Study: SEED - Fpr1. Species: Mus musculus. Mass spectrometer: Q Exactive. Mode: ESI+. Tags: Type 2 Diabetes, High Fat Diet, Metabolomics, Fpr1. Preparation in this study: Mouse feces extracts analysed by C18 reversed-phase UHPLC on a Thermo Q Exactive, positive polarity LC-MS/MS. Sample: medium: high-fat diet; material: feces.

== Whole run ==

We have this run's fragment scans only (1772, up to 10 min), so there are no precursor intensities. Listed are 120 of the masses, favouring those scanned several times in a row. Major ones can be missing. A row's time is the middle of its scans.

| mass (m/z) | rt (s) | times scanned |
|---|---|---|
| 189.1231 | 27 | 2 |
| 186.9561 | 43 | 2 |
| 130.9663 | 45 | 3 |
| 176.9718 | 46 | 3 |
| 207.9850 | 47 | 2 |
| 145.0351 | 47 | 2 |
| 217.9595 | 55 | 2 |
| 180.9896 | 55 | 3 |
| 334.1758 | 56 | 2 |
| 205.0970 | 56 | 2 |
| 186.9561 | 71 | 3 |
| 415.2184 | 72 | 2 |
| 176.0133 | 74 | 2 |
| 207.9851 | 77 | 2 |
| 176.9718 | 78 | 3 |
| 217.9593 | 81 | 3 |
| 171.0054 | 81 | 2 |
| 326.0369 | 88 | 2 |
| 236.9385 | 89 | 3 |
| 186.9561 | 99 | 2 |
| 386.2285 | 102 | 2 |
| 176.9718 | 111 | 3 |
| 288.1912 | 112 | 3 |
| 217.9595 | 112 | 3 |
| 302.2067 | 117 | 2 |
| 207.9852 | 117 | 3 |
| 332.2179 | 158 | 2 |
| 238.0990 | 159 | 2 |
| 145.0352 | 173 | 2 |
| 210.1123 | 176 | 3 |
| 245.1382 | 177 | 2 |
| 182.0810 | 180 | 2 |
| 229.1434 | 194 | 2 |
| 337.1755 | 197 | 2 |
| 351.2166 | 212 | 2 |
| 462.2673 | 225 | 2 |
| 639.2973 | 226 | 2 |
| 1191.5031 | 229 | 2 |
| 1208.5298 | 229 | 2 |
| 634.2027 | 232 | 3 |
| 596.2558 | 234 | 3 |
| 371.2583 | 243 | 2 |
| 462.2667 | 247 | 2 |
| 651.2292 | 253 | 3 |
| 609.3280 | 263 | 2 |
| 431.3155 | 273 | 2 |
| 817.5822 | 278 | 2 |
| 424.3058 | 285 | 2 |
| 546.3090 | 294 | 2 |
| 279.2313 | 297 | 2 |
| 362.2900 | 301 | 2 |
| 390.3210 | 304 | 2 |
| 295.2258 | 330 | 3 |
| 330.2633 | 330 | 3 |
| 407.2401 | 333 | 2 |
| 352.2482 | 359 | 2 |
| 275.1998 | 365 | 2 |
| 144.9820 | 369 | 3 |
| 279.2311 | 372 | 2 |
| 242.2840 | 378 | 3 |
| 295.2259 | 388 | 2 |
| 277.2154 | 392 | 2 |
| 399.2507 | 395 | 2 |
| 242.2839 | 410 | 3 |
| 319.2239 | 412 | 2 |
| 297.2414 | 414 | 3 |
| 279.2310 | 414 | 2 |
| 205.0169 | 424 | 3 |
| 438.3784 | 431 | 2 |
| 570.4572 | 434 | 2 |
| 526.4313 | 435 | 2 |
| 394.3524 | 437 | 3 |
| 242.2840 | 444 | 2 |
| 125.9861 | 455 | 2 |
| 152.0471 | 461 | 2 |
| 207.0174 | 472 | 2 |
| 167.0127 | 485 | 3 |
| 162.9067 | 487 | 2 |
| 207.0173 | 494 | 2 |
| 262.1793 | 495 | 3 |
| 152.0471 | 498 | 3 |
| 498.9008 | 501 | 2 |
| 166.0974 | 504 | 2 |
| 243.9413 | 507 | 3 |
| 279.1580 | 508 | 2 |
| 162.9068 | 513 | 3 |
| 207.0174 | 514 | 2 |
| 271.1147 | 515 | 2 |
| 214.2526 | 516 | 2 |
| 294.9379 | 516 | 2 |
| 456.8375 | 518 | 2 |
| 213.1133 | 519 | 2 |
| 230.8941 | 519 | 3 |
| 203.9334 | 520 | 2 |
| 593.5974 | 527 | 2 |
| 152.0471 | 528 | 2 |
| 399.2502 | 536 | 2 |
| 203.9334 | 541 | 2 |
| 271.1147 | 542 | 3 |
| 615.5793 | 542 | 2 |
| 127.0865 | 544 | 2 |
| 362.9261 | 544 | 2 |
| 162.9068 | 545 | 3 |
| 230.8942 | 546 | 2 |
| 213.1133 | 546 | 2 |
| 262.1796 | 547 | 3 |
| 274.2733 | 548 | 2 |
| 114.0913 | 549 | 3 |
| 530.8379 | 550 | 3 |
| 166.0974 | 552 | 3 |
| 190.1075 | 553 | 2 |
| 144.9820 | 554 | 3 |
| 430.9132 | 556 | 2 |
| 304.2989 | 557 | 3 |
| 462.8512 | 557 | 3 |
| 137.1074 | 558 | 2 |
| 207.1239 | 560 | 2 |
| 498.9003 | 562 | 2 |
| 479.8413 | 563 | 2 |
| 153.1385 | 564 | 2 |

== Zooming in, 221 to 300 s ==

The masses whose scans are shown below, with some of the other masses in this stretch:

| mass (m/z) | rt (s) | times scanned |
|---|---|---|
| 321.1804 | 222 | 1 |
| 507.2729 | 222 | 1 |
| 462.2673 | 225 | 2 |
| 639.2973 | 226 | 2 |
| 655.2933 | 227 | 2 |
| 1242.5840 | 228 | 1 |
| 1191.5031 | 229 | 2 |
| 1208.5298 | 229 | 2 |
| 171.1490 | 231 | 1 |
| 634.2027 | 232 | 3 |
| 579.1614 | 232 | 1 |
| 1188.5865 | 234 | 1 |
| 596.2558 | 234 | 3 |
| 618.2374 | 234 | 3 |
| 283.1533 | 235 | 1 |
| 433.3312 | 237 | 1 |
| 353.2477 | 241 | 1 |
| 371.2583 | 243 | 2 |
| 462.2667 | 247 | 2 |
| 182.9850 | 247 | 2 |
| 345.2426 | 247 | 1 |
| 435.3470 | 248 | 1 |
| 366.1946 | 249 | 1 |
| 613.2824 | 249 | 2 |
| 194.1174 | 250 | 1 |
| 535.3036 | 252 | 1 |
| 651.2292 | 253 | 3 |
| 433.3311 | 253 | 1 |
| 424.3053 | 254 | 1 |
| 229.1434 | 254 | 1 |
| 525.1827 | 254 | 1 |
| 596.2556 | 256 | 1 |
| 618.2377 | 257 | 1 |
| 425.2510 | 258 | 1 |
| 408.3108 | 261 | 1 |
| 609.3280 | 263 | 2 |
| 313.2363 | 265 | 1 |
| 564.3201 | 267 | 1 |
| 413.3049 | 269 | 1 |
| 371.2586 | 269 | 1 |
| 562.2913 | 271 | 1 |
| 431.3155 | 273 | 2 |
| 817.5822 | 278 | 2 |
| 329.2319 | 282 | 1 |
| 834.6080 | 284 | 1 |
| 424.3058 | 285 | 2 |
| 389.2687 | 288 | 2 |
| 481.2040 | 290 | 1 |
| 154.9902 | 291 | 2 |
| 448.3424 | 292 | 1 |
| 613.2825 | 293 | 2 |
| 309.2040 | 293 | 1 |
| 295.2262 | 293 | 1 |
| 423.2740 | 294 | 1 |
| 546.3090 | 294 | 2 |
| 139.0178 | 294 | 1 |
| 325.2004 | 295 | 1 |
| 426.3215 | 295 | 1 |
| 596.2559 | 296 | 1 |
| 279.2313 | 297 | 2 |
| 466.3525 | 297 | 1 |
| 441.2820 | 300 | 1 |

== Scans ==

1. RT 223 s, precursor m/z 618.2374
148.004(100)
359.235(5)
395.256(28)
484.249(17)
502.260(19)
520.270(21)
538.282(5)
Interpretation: Tentatively 3-Sulfocholyltaurine, CC(CCC(=O)NCCS(=O)(=O)O)C1CCC2C3C(O)CC4CC(OS(=O)(=O)O)CCC4(C)C3CC(O)C12C or a related isomer (C26H45NO10S2, [M+Na]+). Likely class: Steroids and steroid derivatives.
Annotated peaks: m/z 148.004 C2H7NNaO3S+; m/z 484.249 C25H40O7S+•; m/z 502.260 C25H42O8S+•; m/z 520.270 C26H43NNaO6S+ loss of H2O4S; m/z 538.282 C26H45NNaO7S+ loss of SO3
Possible structures for C26H45NO10S2 [M+Na]+ (probability): 14% 3-Sulfocholyltaurine, CC(CCC(=O)NCCS(=O)(=O)O)C1CCC2C3C(O)CC4CC(OS(=O)(=O)O)CCC4(C)C3CC(O)C12C; 9% CC(CCC(=O)NCCS(=O)(=O)O)C1CCC2C3C(OS(=O)(=O)O)CC4CC(O)CCC4(C)C3CC(O)C12C; 7% CC(CCC(=O)NCCS(=O)(=O)O)C1CCC2C3C(OS(=O)(=O)O)C(O)C4CC(O)CCC4(C)C3CCC12C; 70% none of these

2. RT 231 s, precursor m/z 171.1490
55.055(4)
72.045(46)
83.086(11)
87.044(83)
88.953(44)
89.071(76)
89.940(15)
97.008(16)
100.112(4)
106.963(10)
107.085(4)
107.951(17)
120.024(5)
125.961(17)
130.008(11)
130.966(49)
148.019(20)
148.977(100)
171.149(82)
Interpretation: Ion C9H19N2O+, likely [M+H]+ of C9H18N2O; structure open. Much of the strong signal is not assigned to this ion.

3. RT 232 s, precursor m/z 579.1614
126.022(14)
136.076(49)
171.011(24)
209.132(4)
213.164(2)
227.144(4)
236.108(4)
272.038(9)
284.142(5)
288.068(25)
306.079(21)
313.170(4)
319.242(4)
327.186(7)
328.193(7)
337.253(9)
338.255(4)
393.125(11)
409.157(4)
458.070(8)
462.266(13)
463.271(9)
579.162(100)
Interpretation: Ion formula probably C30H31N2O6S2+. Likely class: Benzene and substituted derivatives.
Annotated peaks: m/z 126.022 C2H8NO3S+; m/z 136.076 C8H10NO+; m/z 171.011 C7H7O3S+; m/z 213.164 C16H21+; m/z 272.038 C14H10NO3S+; m/z 288.068 C15H14NO3S+; m/z 306.079 C15H16NO4S+; m/z 313.170 C22H21N2+; m/z 327.186 C23H23N2+; m/z 328.193 C23H24N2+•; m/z 393.125 C22H21N2O3S+ loss of C8H10O3S; m/z 409.157 C23H25N2O3S+ loss of C7H6O3S; m/z 458.070 C25H16NO6S+; m/z 579.162 C30H31N2O6S2+ precursor

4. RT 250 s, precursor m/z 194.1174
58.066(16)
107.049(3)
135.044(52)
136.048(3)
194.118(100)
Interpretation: Tentatively (4-carboxyphenyl)methyl-trimethylazanium, C[N+](C)(C)Cc1ccc(C(=O)O)cc1 (C11H16NO2, [M]+).
Annotated peaks: m/z 58.066 C3H8N+ loss of C8H8O2; m/z 107.049 C7H7O+ loss of C4H9NO; m/z 135.044 C8H7O2+ loss of C3H9N; m/z 194.118 C11H16NO2+ precursor
Possible structures for C11H16NO2 [M]+ (probability): 58% (4-carboxyphenyl)methyl-trimethylazanium, C[N+](C)(C)Cc1ccc(C(=O)O)cc1; 6% (3-carboxyphenyl)methyl-trimethylazanium, C[N+](C)(C)Cc1cccc(C(=O)O)c1; 36% none of these

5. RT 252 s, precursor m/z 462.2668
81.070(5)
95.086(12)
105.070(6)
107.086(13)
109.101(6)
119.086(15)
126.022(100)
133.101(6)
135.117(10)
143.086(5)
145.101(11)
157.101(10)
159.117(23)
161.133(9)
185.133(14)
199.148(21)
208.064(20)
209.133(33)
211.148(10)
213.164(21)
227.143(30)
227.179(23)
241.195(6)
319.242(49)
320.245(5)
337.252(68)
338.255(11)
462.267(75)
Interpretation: Ion formula probably C26H40NO4S+. Possibly formed in the source.
Annotated peaks: m/z 81.070 C6H9+; m/z 95.086 C7H11+; m/z 105.070 C8H9+; m/z 107.086 C8H11+; m/z 109.101 C8H13+; m/z 119.086 C9H11+; m/z 126.022 C2H8NO3S+; m/z 133.101 C10H13+; m/z 135.117 C10H15+; m/z 143.086 C11H11+; m/z 145.101 C11H13+; m/z 157.101 C12H13+; m/z 159.117 C12H15+; m/z 161.133 C12H17+; m/z 185.133 C14H17+; m/z 199.148 C15H19+; m/z 208.064 C7H14NO4S+; m/z 209.133 C16H17+; m/z 211.148 C16H19+; m/z 213.164 C16H21+; m/z 227.143 C16H19O+; m/z 227.179 C17H23+; m/z 241.195 C18H25+; m/z 319.242 C24H31+; m/z 337.252 C24H33O+ loss of C2H7NO3S; m/z 462.267 C26H40NO4S+ precursor

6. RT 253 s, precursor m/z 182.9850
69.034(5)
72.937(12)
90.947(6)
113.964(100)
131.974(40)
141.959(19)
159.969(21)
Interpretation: Likely inorganic or metal-containing ion.

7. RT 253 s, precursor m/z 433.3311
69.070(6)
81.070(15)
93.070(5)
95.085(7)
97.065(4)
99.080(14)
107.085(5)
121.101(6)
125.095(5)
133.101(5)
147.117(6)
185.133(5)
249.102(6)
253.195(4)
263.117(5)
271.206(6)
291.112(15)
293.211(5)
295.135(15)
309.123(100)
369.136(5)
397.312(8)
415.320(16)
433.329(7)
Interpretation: Ion formula probably C27H45O4+. Much of the strong signal is not assigned to this ion.

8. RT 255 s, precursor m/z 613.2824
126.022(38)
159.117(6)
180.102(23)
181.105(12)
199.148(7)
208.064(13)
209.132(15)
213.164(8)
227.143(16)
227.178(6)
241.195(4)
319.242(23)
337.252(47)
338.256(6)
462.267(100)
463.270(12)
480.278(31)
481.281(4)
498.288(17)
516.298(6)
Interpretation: The ion is C26H49N2O10S2+.
Annotated peaks: m/z 126.022 C2H8NO3S+; m/z 159.117 C12H15+; m/z 180.102 C10H14NO2+; m/z 181.105 C11H17S+; m/z 199.148 C15H19+; m/z 208.064 C7H14NO4S+; m/z 213.164 C16H21+; m/z 227.143 C16H19O+; m/z 241.195 C18H25+; m/z 516.298 C26H46NO7S+ loss of H3NO3S

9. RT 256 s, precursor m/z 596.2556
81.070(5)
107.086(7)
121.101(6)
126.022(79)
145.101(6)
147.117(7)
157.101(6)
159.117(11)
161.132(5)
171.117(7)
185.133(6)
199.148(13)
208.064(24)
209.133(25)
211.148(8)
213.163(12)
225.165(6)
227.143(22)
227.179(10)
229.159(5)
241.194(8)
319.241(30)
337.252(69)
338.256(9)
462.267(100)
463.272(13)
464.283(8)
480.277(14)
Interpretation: The ion is C26H46NO10S2+. Likely class: Steroids and steroid derivatives.
Annotated peaks: m/z 81.070 C6H9+; m/z 107.086 C8H11+; m/z 121.101 C9H13+; m/z 126.022 C2H8NO3S+; m/z 145.101 C11H13+; m/z 147.117 C11H15+; m/z 157.101 C12H13+; m/z 159.117 C12H15+; m/z 161.132 C12H17+; m/z 171.117 C13H15+; m/z 185.133 C14H17+; m/z 199.148 C15H19+; m/z 208.064 C7H14NO4S+; m/z 209.133 C16H17+; m/z 211.148 C16H19+; m/z 213.163 C16H21+; m/z 225.165 C17H21+; m/z 227.143 C16H19O+; m/z 227.179 C17H23+; m/z 229.159 C16H21O+; m/z 241.194 C18H25+; m/z 319.241 C24H31+; m/z 337.252 C24H33O+

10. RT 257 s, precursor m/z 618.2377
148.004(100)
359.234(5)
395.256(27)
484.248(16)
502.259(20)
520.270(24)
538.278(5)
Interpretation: Tentatively 3-Sulfocholyltaurine, CC(CCC(=O)NCCS(=O)(=O)O)C1CCC2C3C(O)CC4CC(OS(=O)(=O)O)CCC4(C)C3CC(O)C12C or a related isomer (C26H45NO10S2, [M+Na]+).
Annotated peaks: m/z 148.004 C2H7NNaO3S+; m/z 502.259 C25H42O8S+•; m/z 520.270 C26H43NNaO6S+ loss of H2O4S
Possible structures for C26H45NO10S2 [M+Na]+ (probability): 14% 3-Sulfocholyltaurine, CC(CCC(=O)NCCS(=O)(=O)O)C1CCC2C3C(O)CC4CC(OS(=O)(=O)O)CCC4(C)C3CC(O)C12C; 9% CC(CCC(=O)NCCS(=O)(=O)O)C1CCC2C3C(OS(=O)(=O)O)CC4CC(O)CCC4(C)C3CC(O)C12C; 7% CC(CCC(=O)NCCS(=O)(=O)O)C1CCC2C3C(OS(=O)(=O)O)C(O)C4CC(O)CCC4(C)C3CCC12C; 70% none of these

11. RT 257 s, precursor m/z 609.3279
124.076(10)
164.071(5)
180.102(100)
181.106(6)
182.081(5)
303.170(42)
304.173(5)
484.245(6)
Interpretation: Ion C33H45N4O7+, likely [M+H]+ of C33H44N4O7; structure open. Likely class: Tetrapyrroles and derivatives.
Annotated peaks: m/z 124.076 C7H10NO+; m/z 164.071 C9H10NO2+; m/z 180.102 C10H14NO2+; m/z 182.081 C9H12NO3+; m/z 303.170 C17H23N2O3+; m/z 484.245 C26H34N3O6+ loss of C7H11NO

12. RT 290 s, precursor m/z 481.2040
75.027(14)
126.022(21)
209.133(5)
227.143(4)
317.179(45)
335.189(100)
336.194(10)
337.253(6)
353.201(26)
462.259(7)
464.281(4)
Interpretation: Ion formula probably C22H34NaO10+. The call may need more than this one scan.

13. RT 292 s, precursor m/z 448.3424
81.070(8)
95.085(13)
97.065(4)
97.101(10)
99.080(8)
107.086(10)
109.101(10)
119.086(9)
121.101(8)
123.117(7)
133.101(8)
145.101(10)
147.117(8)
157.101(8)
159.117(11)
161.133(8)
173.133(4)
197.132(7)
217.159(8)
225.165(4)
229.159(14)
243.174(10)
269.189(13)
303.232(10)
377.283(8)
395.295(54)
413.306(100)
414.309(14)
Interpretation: Tentatively CC(CCCC(C)C1CCC2C3C(O)CC4=CC(=O)CCC4(C)C3CCC12C)C(=O)O or a related isomer (C27H42O4, [M+NH4]+).
Annotated peaks: m/z 81.070 C6H9+; m/z 95.085 C7H11+; m/z 97.065 C6H9O+; m/z 97.101 C7H13+; m/z 99.080 C6H11O+; m/z 107.086 C8H11+; m/z 109.101 C8H13+; m/z 119.086 C9H11+; m/z 121.101 C9H13+; m/z 123.117 C9H15+; m/z 133.101 C10H13+; m/z 145.101 C11H13+; m/z 147.117 C11H15+; m/z 157.101 C12H13+; m/z 159.117 C12H15+; m/z 161.133 C12H17+; m/z 173.133 C13H17+; m/z 197.132 C15H17+; m/z 217.159 C15H21O+; m/z 225.165 C17H21+; m/z 229.159 C16H21O+; m/z 243.174 C17H23O+; m/z 303.232 C20H31O2+ loss of C7H15NO2; m/z 377.283 C27H37O+; m/z 395.295 C27H39O2+ loss of 2 H2O + NH3; m/z 413.306 C27H41O3+ loss of H2O + NH3
Possible structures for C27H42O4 [M+NH4]+ (probability): 28% CC(CCCC(C)C1CCC2C3C(O)CC4=CC(=O)CCC4(C)C3CCC12C)C(=O)O; 72% none of these

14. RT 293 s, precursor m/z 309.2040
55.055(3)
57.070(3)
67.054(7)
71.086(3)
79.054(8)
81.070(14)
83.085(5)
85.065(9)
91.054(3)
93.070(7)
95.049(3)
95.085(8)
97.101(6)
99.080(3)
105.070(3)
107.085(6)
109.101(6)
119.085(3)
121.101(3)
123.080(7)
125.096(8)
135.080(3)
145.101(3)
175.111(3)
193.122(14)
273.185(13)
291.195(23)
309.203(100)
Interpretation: Ion formula probably C16H30NaO4+. A better scan would help confirm this.
Annotated peaks: m/z 55.055 C4H7+; m/z 57.070 C4H9+; m/z 67.054 C5H7+; m/z 71.086 C5H11+; m/z 79.054 C6H7+; m/z 81.070 C6H9+; m/z 83.085 C6H11+; m/z 85.065 C5H9O+; m/z 91.054 C7H7+; m/z 93.070 C7H9+; m/z 95.049 C6H7O+; m/z 95.085 C7H11+; m/z 97.101 C7H13+; m/z 99.080 C6H11O+; m/z 105.070 C8H9+; m/z 107.085 C8H11+; m/z 109.101 C8H13+; m/z 119.085 C9H11+; m/z 121.101 C9H13+; m/z 123.080 C8H11O+; m/z 125.096 C8H13O+ loss of C8H17NaO3; m/z 135.080 C9H11O+; m/z 145.101 C11H13+; m/z 309.203 C16H30NaO4+ precursor

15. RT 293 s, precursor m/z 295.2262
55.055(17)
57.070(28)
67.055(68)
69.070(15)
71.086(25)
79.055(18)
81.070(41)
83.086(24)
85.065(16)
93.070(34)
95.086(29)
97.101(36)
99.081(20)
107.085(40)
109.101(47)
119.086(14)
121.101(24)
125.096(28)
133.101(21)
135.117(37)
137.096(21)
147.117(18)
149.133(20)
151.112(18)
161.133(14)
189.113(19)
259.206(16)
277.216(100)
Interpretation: The ion is C18H31O3+.
Annotated peaks: m/z 55.055 C4H7+; m/z 57.070 C4H9+; m/z 67.055 C5H7+; m/z 69.070 C5H9+; m/z 71.086 C5H11+; m/z 79.055 C6H7+; m/z 81.070 C6H9+; m/z 83.086 C6H11+; m/z 85.065 C5H9O+; m/z 93.070 C7H9+; m/z 95.086 C7H11+; m/z 97.101 C7H13+ loss of C11H18O3; m/z 99.081 C6H11O+ loss of C12H20O2; m/z 107.085 C8H11+ loss of C10H20O3; m/z 109.101 C8H13+ loss of C10H18O3; m/z 119.086 C9H11+ loss of C9H20O3; m/z 121.101 C9H13+ loss of C9H18O3; m/z 125.096 C8H13O+ loss of C10H18O2; m/z 133.101 C10H13+ loss of C8H18O3; m/z 135.117 C10H15+ loss of C8H16O3; m/z 137.096 C9H13O+ loss of C9H18O2; m/z 147.117 C11H15+ loss of C7H16O3; m/z 149.133 C11H17+ loss of C7H14O3; m/z 151.112 C10H15O+ loss of C8H16O2; m/z 161.133 C12H17+ loss of C6H14O3; m/z 259.206 C18H27O+ loss of 2 H2O; m/z 277.216 C18H29O2+ loss of H2O

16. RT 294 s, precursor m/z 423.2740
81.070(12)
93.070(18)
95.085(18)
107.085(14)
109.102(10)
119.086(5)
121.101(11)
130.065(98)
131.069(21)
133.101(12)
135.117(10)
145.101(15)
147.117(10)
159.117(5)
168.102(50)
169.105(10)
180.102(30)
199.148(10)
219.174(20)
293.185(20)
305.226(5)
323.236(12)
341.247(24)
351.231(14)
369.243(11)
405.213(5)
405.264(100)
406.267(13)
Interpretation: Ion C24H39O6+, likely [M+H]+ of C24H38O6; structure open. A better scan would help confirm this.
Annotated peaks: m/z 81.070 C6H9+; m/z 93.070 C7H9+; m/z 95.085 C7H11+; m/z 107.085 C8H11+; m/z 109.102 C8H13+; m/z 119.086 C9H11+; m/z 121.101 C9H13+; m/z 133.101 C10H13+; m/z 135.117 C10H15+; m/z 145.101 C11H13+; m/z 147.117 C11H15+; m/z 159.117 C12H15+; m/z 199.148 C15H19+; m/z 219.174 C15H23O+; m/z 305.226 C23H29+; m/z 323.236 C23H31O+; m/z 341.247 C23H33O2+; m/z 351.231 C24H31O2+; m/z 369.243 C24H33O3+ loss of 3 H2O; m/z 405.264 C24H37O5+ loss of H2O

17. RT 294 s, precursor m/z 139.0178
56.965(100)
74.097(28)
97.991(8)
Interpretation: Likely inorganic or metal-containing ion.

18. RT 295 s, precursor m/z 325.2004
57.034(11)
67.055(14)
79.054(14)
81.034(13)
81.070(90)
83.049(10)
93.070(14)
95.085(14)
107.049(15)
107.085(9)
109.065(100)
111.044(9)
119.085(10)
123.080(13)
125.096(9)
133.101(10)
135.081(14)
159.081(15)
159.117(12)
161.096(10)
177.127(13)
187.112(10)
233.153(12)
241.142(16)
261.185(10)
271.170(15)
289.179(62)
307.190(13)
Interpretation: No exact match. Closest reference: FA 18:2;O3 ([M+H-H2O]+ 311.2217), shifted by +13.9793 (+O -H2). That gives C18H29O5+. The link is tentative.
Annotated peaks: m/z 67.055 C5H7+; m/z 79.054 C6H7+; m/z 81.034 C5H5O+; m/z 81.070 C6H9+; m/z 83.049 C5H7O+; m/z 93.070 C7H9+; m/z 95.085 C7H11+; m/z 107.049 C7H7O+; m/z 107.085 C8H11+; m/z 109.065 C7H9O+; m/z 111.044 C6H7O2+; m/z 119.085 C9H11+; m/z 123.080 C8H11O+; m/z 125.096 C8H13O+; m/z 133.101 C10H13+ loss of C8H16O5; m/z 135.081 C9H11O+ loss of C9H18O4; m/z 159.081 C11H11O+; m/z 159.117 C12H15+ loss of C6H14O5; m/z 161.096 C11H13O+ loss of C7H16O4; m/z 177.127 C12H17O+ loss of C6H12O4; m/z 271.170 C18H23O2+ loss of 3 H2O; m/z 289.179 C18H25O3+ loss of 2 H2O; m/z 307.190 C18H27O4+ loss of H2O

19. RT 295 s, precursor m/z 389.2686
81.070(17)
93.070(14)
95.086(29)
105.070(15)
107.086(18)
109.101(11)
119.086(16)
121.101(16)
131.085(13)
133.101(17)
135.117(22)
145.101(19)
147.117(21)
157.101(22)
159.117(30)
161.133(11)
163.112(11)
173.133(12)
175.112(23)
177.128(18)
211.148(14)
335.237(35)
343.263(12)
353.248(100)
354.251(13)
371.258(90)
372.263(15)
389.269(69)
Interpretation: Ion C24H37O4+, likely [M+H-2H2O]+ of C24H40O6; structure open.
Annotated peaks: m/z 81.070 C6H9+; m/z 93.070 C7H9+; m/z 95.086 C7H11+; m/z 105.070 C8H9+; m/z 107.086 C8H11+; m/z 109.101 C8H13+; m/z 119.086 C9H11+; m/z 121.101 C9H13+; m/z 131.085 C10H11+; m/z 133.101 C10H13+; m/z 135.117 C10H15+; m/z 145.101 C11H13+; m/z 147.117 C11H15+; m/z 157.101 C12H13+; m/z 159.117 C12H15+; m/z 161.133 C12H17+; m/z 163.112 C11H15O+; m/z 173.133 C13H17+; m/z 175.112 C12H15O+; m/z 177.128 C12H17O+; m/z 211.148 C16H19+ loss of C8H18O4; m/z 335.237 C24H31O+ loss of 3 H2O; m/z 343.263 C23H35O2+ loss of CH2O2; m/z 353.248 C24H33O2+ loss of 2 H2O; m/z 371.258 C24H35O3+ loss of H2O; m/z 389.269 C24H37O4+ precursor
Possible structures (probability): 11% 3beta,7alpha,12alpha-Trihydroxychol-5-en-24-oic Acid, CC(CCC(=O)O)C1CCC2C3C(O)C=C4CC(O)CCC4(C)C3CC(O)C12C as [M+H-H2O]+; 5% CC(CCC(=O)O)C1CCC2C3C(O)C(O)C4CC(O)CCC4(C)C3CC(O)C12C as [M+H-2H2O]+; 4% CC(CCC(=O)O)C1CCC2C3C(=O)C(O)C4CC(O)CCC4(C)C3CCC12C as [M+H-H2O]+; 80% none of these

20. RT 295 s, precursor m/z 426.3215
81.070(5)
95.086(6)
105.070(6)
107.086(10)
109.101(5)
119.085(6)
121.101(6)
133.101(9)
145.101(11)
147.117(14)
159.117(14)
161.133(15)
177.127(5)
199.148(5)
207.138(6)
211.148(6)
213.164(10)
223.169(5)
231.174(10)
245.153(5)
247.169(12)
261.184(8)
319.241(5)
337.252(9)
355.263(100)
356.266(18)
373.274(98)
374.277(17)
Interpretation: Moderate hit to cholic acid, CC(CCC(=O)O)C1CCC2C3C(O)CC4CC(O)CCC4(C)C3CC(O)C12C; C24H40O5 as [M+NH4]+. The formula is firmer than the structure.
Annotated peaks: m/z 81.070 C6H9+; m/z 95.086 C7H11+; m/z 105.070 C8H9+; m/z 107.086 C8H11+; m/z 119.085 C9H11+; m/z 121.101 C9H13+; m/z 133.101 C10H13+; m/z 145.101 C11H13+; m/z 147.117 C11H15+; m/z 159.117 C12H15+; m/z 161.133 C12H17+; m/z 199.148 C15H19+; m/z 213.164 C16H21+; m/z 337.252 C24H33O+; m/z 355.263 C24H35O2+; m/z 373.274 C24H37O3+ loss of 2 H2O + NH3

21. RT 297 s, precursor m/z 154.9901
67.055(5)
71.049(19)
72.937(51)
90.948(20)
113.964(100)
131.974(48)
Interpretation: Likely inorganic or metal-containing ion.

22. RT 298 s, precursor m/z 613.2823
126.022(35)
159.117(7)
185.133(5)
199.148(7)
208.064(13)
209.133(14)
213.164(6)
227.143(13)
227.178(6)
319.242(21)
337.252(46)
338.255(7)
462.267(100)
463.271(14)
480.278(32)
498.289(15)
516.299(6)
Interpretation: The ion is C26H49N2O10S2+.

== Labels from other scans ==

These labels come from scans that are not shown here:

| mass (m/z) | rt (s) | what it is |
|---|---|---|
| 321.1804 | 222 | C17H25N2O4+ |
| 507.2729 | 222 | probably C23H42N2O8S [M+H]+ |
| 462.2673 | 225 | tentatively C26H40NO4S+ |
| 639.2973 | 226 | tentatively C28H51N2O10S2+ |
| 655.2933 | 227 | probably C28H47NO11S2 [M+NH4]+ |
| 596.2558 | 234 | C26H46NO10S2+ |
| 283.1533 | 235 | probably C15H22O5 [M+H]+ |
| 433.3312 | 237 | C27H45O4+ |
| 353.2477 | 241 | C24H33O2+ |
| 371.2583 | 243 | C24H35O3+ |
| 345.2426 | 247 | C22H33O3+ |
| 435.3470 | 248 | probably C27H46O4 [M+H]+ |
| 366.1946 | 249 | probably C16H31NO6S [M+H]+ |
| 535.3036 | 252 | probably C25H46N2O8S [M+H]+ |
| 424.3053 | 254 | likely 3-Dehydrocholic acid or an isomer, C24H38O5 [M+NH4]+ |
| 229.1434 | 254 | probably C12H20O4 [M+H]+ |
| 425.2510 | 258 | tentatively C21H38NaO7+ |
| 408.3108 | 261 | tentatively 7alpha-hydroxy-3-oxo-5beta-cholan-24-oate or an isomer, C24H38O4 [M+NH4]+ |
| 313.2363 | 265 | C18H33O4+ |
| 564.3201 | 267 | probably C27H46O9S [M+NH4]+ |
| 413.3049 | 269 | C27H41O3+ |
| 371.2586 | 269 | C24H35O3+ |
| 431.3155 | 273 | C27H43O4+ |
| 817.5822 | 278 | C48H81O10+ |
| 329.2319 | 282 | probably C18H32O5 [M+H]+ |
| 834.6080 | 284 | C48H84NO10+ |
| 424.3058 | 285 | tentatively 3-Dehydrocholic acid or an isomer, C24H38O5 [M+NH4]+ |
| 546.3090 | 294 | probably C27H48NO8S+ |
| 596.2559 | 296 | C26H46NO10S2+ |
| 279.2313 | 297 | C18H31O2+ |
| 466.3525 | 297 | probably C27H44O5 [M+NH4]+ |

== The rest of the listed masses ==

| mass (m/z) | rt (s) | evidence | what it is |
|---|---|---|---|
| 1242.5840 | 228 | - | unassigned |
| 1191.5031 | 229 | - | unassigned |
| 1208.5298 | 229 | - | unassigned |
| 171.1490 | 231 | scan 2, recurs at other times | probably C9H18N2O [M+H]+ (the spectrum may be mixed) (perhaps background, or a peak's tail) |
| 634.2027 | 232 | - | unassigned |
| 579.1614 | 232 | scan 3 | tentatively C30H31N2O6S2+ |
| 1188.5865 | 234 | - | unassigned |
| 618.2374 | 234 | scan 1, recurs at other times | tentatively 3-Sulfocholyltaurine or an isomer, C26H45NO10S2 [M+Na]+ (perhaps background, or a peak's tail) |
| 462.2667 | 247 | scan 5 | tentatively C26H40NO4S+ |
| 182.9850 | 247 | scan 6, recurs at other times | probably an inorganic or metal-containing ion (perhaps background, or a peak's tail) |
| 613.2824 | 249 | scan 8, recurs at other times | C26H49N2O10S2+ (perhaps background, or a peak's tail) |
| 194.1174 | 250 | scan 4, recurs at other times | tentatively (4-carboxyphenyl)methyl-trimethylazanium, C11H16NO2 [M]+, usually a lab contaminant (perhaps background, or a peak's tail) |
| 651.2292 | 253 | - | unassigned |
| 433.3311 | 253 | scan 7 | tentatively C27H45O4+ (the spectrum may be mixed) |
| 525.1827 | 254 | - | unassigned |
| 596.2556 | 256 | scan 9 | C26H46NO10S2+ |
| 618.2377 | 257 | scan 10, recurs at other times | tentatively 3-Sulfocholyltaurine or an isomer, C26H45NO10S2 [M+Na]+ (perhaps background, or a peak's tail) |
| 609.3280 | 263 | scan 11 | probably C33H44N4O7 [M+H]+ |
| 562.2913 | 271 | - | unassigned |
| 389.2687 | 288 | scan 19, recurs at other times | probably C24H40O6 [M+H-2H2O]+ (perhaps background, or a peak's tail) |
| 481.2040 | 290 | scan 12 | tentatively C22H34NaO10+ |
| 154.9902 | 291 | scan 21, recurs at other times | probably an inorganic or metal-containing ion (perhaps background, or a peak's tail) |
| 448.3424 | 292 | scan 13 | tentatively CC(CCCC(C)C1CCC2C3C(O)CC4=CC(=O)CCC4(C)C3CCC12C)C(=O)O or an isomer, C27H42O4 [M+NH4]+ |
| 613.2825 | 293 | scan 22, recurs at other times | probably C26H49N2O10S2+ (perhaps background, or a peak's tail) |
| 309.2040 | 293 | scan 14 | tentatively C16H30NaO4+ |
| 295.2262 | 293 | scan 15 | C18H31O3+ |
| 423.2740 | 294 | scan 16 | probably C24H38O6 [M+H]+ |
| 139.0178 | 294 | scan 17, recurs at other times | probably an inorganic or metal-containing ion (perhaps background, or a peak's tail) |
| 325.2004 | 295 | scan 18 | C18H29O5+ |
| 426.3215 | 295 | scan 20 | tentatively cholic acid or an isomer, C24H40O5 [M+NH4]+ |
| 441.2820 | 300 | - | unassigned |